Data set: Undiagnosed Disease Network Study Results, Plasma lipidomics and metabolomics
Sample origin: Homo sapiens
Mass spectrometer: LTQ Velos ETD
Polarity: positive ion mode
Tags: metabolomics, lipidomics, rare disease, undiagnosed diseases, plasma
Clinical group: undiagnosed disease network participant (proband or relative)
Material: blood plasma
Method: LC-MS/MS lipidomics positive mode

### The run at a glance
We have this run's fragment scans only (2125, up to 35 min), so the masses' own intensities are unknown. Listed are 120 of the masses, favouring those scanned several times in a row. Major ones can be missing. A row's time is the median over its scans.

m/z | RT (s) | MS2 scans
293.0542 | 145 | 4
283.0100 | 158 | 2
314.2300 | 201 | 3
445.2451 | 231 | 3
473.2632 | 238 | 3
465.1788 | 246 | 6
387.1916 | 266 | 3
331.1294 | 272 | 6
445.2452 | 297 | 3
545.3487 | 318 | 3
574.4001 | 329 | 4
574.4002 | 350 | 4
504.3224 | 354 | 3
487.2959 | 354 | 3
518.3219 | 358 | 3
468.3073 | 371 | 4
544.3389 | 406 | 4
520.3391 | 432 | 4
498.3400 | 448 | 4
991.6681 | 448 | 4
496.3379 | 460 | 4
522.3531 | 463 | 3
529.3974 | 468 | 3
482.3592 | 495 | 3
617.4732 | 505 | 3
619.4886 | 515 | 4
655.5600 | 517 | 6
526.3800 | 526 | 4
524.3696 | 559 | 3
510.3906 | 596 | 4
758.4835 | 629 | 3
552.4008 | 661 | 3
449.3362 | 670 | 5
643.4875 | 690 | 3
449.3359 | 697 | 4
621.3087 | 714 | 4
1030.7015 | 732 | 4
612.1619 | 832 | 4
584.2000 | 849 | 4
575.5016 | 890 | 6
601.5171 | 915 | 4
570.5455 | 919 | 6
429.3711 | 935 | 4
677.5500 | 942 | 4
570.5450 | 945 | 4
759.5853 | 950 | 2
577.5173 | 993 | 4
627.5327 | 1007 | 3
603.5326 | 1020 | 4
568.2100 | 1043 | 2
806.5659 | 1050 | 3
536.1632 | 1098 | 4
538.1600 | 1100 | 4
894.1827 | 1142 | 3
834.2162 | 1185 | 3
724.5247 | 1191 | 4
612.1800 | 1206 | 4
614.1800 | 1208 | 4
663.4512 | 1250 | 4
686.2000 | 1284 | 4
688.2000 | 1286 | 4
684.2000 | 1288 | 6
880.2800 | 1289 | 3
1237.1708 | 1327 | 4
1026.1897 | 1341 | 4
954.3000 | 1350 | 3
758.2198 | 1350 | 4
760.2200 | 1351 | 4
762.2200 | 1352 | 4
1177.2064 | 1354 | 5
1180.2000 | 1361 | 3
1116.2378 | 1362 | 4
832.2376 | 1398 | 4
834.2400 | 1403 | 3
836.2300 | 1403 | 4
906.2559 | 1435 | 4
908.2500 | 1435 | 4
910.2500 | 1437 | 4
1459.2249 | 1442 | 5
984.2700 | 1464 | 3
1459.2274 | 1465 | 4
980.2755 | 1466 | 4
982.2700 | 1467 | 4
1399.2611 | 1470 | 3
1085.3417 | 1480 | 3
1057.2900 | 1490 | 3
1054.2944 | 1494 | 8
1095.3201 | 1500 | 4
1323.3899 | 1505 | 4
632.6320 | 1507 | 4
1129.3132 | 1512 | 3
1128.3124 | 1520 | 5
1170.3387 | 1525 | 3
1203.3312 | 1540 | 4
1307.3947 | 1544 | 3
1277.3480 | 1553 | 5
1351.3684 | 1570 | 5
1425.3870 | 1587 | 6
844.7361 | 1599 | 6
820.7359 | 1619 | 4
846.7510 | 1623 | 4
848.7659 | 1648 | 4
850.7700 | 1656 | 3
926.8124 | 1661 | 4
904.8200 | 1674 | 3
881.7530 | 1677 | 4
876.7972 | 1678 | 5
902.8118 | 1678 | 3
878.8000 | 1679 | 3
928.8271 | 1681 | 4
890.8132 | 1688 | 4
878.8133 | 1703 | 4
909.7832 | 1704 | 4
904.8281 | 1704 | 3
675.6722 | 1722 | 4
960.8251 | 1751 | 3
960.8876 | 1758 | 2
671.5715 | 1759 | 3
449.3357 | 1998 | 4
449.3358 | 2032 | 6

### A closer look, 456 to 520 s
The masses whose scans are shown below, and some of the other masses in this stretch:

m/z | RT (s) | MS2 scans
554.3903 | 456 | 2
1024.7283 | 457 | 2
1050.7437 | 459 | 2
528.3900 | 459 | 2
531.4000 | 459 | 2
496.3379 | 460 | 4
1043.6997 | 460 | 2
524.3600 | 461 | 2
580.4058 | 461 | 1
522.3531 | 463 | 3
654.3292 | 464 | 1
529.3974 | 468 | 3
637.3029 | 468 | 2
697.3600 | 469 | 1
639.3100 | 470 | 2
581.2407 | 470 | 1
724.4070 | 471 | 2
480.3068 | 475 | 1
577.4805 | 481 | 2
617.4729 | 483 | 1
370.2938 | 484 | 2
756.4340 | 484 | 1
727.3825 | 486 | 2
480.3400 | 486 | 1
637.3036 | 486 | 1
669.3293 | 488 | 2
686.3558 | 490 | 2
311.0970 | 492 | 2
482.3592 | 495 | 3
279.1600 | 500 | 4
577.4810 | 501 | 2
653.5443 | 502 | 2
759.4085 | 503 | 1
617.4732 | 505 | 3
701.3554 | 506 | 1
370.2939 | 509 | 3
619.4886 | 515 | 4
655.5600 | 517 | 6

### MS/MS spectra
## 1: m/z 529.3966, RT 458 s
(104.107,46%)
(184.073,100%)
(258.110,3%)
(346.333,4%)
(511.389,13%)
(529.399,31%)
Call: Precursor loses H2O to 511.389. Formula candidates: C25H58N2O7P+, score 0.51. Assuming C25H58N2O7P+: peaks explained: 511.389 C25H56N2O6P+, 184.073 C5H15NO4P+, 104.107 C5H14NO+. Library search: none.

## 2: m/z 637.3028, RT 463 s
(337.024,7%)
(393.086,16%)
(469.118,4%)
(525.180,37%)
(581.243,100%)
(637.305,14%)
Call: Precursor loses C4H8 to 581.243. Formula candidates: C27H50NaO15+, score 0.54. If right, neutral C27H50O15, [M+Na]+. Assuming C27H50NaO15+: assigned product ions: 581.243 C23H42NaO15+, 525.180 C19H34NaO15+, 469.118 C15H26NaO15+, 393.086 C11H21O15+. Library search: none.

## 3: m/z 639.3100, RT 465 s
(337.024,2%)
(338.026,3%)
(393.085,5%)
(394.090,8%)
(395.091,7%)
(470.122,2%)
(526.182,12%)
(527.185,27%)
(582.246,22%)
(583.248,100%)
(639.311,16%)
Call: Precursor loses C4H8 to 583.248. Formula candidates: C31H47N2O12+, score 0.10. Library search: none.

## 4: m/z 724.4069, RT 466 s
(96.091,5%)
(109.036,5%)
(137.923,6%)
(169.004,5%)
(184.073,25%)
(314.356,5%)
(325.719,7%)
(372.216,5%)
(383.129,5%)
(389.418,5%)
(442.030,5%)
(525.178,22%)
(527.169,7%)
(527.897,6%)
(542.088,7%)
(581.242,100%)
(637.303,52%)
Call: Formula candidates: C34H62NO15+, score 0.12. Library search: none.

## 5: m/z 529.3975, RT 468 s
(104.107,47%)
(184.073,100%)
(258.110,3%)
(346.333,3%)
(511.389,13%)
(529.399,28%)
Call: Precursor loses H2O to 511.389. Formula candidates: C32H53N2O4+, score 0.82; C25H58N2O7P+, score 0.16. If right, neutral C32H52N2O4, [M+H]+. Assuming C32H53N2O4+: fragment formulas: 511.389 C32H51N2O3+, 104.107 C5H14NO+. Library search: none.

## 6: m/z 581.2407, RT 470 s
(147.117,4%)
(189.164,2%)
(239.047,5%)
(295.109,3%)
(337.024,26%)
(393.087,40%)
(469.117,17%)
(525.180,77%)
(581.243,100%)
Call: Precursor loses C4H8 to 525.180. Low-mass fragments fit 147.117 C11H15+. No confident formula. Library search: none.

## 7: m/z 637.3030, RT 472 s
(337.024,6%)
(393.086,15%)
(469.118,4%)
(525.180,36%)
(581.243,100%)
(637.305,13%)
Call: Tentative composition C33H51O8P2+. Another ion of the same compound would help confirm this.
Fragment ions:
  637.305 = C33H51O8P2+ (precursor)
  581.243 = C29H43O8P2+ loss of C4H8
  525.180 = C25H35O8P2+ loss of C8H16
  393.086 = C15H23O8P2+
  337.024 = C11H15O8P2+

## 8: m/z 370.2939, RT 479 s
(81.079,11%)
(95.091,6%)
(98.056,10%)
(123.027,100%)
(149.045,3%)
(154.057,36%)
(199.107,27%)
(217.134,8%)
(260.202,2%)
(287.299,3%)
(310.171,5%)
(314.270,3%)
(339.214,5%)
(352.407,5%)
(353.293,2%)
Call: Tentative composition C21H40NO4+. A better scan would help confirm this. Some main peaks are unassigned, so the spectrum may be mixed.

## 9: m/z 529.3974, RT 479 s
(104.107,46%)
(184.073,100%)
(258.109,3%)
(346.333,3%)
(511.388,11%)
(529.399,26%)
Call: Precursor loses H2O to 511.388. Formula candidates: C32H53N2O4+, score 0.82; C25H58N2O7P+, score 0.16. If right, neutral C32H52N2O4, [M+H]+. Assuming C32H53N2O4+: peaks explained: 511.388 C32H51N2O3+, 104.107 C5H14NO+. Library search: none.

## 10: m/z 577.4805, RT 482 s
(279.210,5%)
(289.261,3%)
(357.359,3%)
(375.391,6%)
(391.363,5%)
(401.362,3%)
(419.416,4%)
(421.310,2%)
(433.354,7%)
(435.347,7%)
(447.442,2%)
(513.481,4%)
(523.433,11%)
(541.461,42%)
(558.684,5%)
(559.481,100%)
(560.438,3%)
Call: Tentative composition C36H65O5+. Some main peaks are unassigned, so the spectrum may be mixed.

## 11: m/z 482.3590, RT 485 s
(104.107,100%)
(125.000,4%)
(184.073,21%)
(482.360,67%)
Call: Likely the lipid LPC O-16:0 (C24H52NO6P, [M+H]+).
Fragment ions:
  482.360 = C24H53NO6P+ (precursor)
  184.073 = C5H15NO4P+
  125.000 = C2H6O4P+
  104.107 = C5H14NO+

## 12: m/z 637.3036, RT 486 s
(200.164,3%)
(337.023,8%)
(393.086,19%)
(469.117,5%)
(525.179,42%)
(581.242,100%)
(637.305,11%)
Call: Tentative composition C33H51O8P2+. Another ion of the same compound would help confirm this.
Fragment ions:
  637.305 = C33H51O8P2+ (precursor)
  581.242 = C29H43O8P2+ loss of C4H8
  525.179 = C25H35O8P2+ loss of C8H16
  469.117 = C21H27O8P2+ loss of C12H24
  393.086 = C15H23O8P2+
  337.023 = C11H15O8P2+

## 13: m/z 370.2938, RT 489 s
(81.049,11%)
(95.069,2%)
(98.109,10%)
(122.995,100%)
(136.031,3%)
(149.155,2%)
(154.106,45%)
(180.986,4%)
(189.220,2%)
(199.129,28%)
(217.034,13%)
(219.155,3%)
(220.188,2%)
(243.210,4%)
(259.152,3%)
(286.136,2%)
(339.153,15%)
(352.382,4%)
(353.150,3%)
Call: Tentative composition C21H40NO4+.

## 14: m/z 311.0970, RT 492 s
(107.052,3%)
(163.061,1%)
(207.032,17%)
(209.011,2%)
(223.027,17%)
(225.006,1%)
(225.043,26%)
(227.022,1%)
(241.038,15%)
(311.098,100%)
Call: Reads as siloxane background ion.

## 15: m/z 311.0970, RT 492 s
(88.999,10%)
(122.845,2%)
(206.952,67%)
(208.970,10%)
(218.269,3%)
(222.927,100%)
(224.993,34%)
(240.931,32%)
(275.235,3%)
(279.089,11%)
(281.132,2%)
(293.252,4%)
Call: Reads as siloxane background ion. A better scan would help confirm this.

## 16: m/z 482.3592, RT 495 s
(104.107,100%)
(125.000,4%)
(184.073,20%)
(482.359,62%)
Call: Likely the lipid LPC O-16:0 (C24H52NO6P, [M+H]+).
Fragment ions:
  482.359 = C24H53NO6P+ (precursor)
  184.073 = C5H15NO4P+
  104.107 = C5H14NO+

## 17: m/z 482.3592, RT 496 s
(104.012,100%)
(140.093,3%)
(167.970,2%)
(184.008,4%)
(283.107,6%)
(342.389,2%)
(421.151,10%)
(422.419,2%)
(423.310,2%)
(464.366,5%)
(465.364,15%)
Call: Likely the lipid LPC O-16:0 (C24H52NO6P, [M+H]+). A better scan would help confirm this.

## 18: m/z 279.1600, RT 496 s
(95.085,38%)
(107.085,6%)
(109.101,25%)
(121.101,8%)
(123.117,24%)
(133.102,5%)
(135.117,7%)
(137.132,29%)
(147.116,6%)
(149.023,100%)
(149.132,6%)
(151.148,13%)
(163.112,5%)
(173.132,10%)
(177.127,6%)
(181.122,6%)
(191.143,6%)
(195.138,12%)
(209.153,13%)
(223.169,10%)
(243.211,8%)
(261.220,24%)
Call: C16H23O4+; most likely C16H22O4 as [M+H]+. No structure assigned. Class: Benzene and substituted derivatives.
Fragment ions:
  223.169 = C14H23O2+ loss of C2O2
  209.153 = C13H21O2+ loss of C3H2O2
  195.138 = C12H19O2+ loss of C4H4O2
  191.143 = C13H19O+ loss of C3H4O3
  181.122 = C11H17O2+ loss of C5H6O2
  177.127 = C12H17O+ loss of C4H6O3
  173.132 = C13H17+ loss of C3H6O4
  163.112 = C11H15O+ loss of C5H8O3
  151.148 = C11H19+ loss of C5H4O4
  149.132 = C11H17+ loss of C5H6O4
  149.023 = C8H5O3+ loss of C8H18O
  147.116 = C11H15+ loss of C5H8O4
  137.132 = C10H17+ loss of C6H6O4
  135.117 = C10H15+ loss of C6H8O4
  133.102 = C10H13+ loss of C6H10O4
  123.117 = C9H15+ loss of C7H8O4
  121.101 = C9H13+ loss of C7H10O4
  109.101 = C8H13+ loss of C8H10O4
  107.085 = C8H11+ loss of C8H12O4
  95.085 = C7H11+ loss of C9H12O4

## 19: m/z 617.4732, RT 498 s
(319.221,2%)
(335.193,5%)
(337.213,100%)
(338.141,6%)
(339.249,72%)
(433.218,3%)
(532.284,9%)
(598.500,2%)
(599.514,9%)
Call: Tentative composition C36H66NaO6+. A better scan would help confirm this.
Fragment ions:
  339.249 = C18H36NaO4+

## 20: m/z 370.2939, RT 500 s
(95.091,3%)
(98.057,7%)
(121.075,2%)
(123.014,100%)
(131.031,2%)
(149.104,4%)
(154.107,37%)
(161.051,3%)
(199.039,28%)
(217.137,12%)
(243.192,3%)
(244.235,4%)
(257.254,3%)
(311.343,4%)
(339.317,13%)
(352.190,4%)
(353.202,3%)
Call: Tentative composition C21H40NO4+. A better scan would help confirm this. Some main peaks are unassigned, so the spectrum may be mixed.

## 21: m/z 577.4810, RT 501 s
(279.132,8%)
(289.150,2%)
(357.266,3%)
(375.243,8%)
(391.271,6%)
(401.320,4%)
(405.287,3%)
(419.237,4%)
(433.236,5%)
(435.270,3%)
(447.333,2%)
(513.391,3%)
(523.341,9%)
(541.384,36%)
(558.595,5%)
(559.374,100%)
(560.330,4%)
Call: Ion formula C36H65O5+; adduct and structure open. A better scan would help confirm this. Some main peaks are unassigned, so the spectrum may be mixed.

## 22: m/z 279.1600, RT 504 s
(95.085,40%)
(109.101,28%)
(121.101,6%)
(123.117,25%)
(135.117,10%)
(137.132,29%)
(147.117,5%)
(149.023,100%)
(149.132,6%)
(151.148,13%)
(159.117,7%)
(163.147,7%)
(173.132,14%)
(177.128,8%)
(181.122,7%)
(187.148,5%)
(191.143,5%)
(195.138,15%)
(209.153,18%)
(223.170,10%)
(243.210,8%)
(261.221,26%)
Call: C16H23O4+; most likely C16H22O4 as [M+H]+. No structure assigned.
Fragment ions:
  223.170 = C14H23O2+ loss of C2O2
  209.153 = C13H21O2+ loss of C3H2O2
  195.138 = C12H19O2+ loss of C4H4O2
  191.143 = C13H19O+ loss of C3H4O3
  187.148 = C14H19+ loss of C2H4O4
  181.122 = C11H17O2+ loss of C5H6O2
  177.128 = C12H17O+ loss of C4H6O3
  173.132 = C13H17+ loss of C3H6O4
  163.147 = C12H19+ loss of C4H4O4
  159.117 = C12H15+ loss of C4H8O4
  151.148 = C11H19+ loss of C5H4O4
  149.132 = C11H17+ loss of C5H6O4
  149.023 = C8H5O3+ loss of C8H18O
  147.117 = C11H15+ loss of C5H8O4
  137.132 = C10H17+ loss of C6H6O4
  135.117 = C10H15+ loss of C6H8O4
  123.117 = C9H15+ loss of C7H8O4
  121.101 = C9H13+ loss of C7H10O4
  109.101 = C8H13+ loss of C8H10O4
  95.085 = C7H11+ loss of C9H12O4

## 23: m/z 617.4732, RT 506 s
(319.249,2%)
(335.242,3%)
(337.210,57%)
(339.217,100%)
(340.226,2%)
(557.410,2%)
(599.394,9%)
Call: Tentative composition C36H66NaO6+.
Fragment ions:
  339.217 = C19H31O5+

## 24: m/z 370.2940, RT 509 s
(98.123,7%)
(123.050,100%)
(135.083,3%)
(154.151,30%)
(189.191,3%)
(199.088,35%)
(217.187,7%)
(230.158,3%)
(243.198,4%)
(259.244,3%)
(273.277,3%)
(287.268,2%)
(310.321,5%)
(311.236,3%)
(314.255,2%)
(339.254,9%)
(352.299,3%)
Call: Tentative composition C21H40NO4+. A better scan would help confirm this. Some main peaks are unassigned, so the spectrum may be mixed.

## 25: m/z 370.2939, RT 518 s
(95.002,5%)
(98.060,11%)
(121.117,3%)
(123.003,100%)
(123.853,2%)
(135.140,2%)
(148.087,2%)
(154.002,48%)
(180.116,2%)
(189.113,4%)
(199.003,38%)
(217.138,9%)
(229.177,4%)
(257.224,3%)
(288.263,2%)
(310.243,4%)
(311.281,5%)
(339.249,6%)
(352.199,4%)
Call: Tentative composition C21H40NO4+. Some main peaks are unassigned, so the spectrum may be mixed.

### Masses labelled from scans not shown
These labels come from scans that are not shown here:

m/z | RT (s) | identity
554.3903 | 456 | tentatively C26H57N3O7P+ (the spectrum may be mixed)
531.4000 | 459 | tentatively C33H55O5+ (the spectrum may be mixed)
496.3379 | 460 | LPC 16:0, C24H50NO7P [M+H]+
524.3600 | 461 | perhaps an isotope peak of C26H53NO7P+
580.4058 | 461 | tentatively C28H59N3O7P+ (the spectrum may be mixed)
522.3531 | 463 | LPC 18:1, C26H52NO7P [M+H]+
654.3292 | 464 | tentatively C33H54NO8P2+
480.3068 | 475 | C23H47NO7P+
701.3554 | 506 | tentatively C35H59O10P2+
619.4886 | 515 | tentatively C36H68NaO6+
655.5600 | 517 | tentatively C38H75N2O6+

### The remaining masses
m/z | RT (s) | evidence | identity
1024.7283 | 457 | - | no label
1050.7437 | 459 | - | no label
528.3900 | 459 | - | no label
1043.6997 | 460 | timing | probably [2M+H]+ of the molecule that gives 522.3531 (LPC 18:1)
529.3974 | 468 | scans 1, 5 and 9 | no label
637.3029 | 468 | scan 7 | tentatively C33H51O8P2+
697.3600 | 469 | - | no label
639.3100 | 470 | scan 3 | no label
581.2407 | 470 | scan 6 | no label
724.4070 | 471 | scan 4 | no label
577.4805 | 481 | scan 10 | tentatively C36H65O5+ (the spectrum may be mixed)
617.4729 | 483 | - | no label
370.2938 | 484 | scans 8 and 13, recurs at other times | tentatively C21H40NO4+ (the spectrum may be mixed) (perhaps background, or a peak's tail)
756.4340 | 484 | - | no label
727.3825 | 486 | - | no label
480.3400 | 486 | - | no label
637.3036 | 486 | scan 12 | tentatively C33H51O8P2+
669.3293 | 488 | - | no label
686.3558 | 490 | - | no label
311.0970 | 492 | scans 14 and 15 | probably a siloxane background ion
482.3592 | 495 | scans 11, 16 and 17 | likely LPC O-16:0, C24H52NO6P [M+H]+
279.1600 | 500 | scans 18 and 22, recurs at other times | probably C16H22O4 [M+H]+ (perhaps background, or a peak's tail)
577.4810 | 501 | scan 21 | probably C36H65O5+ (the spectrum may be mixed)
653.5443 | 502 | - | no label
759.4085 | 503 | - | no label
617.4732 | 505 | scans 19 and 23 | tentatively C36H66NaO6+
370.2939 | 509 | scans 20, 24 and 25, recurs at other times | tentatively C21H40NO4+ (the spectrum may be mixed) (perhaps background, or a peak's tail)

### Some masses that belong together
- At 463 s, 2 masses probably come from one molecule, LPC 18:1 (C26H52NO7P): 522.3531 [M+H]+ and 1043.6997 [2M+H]+.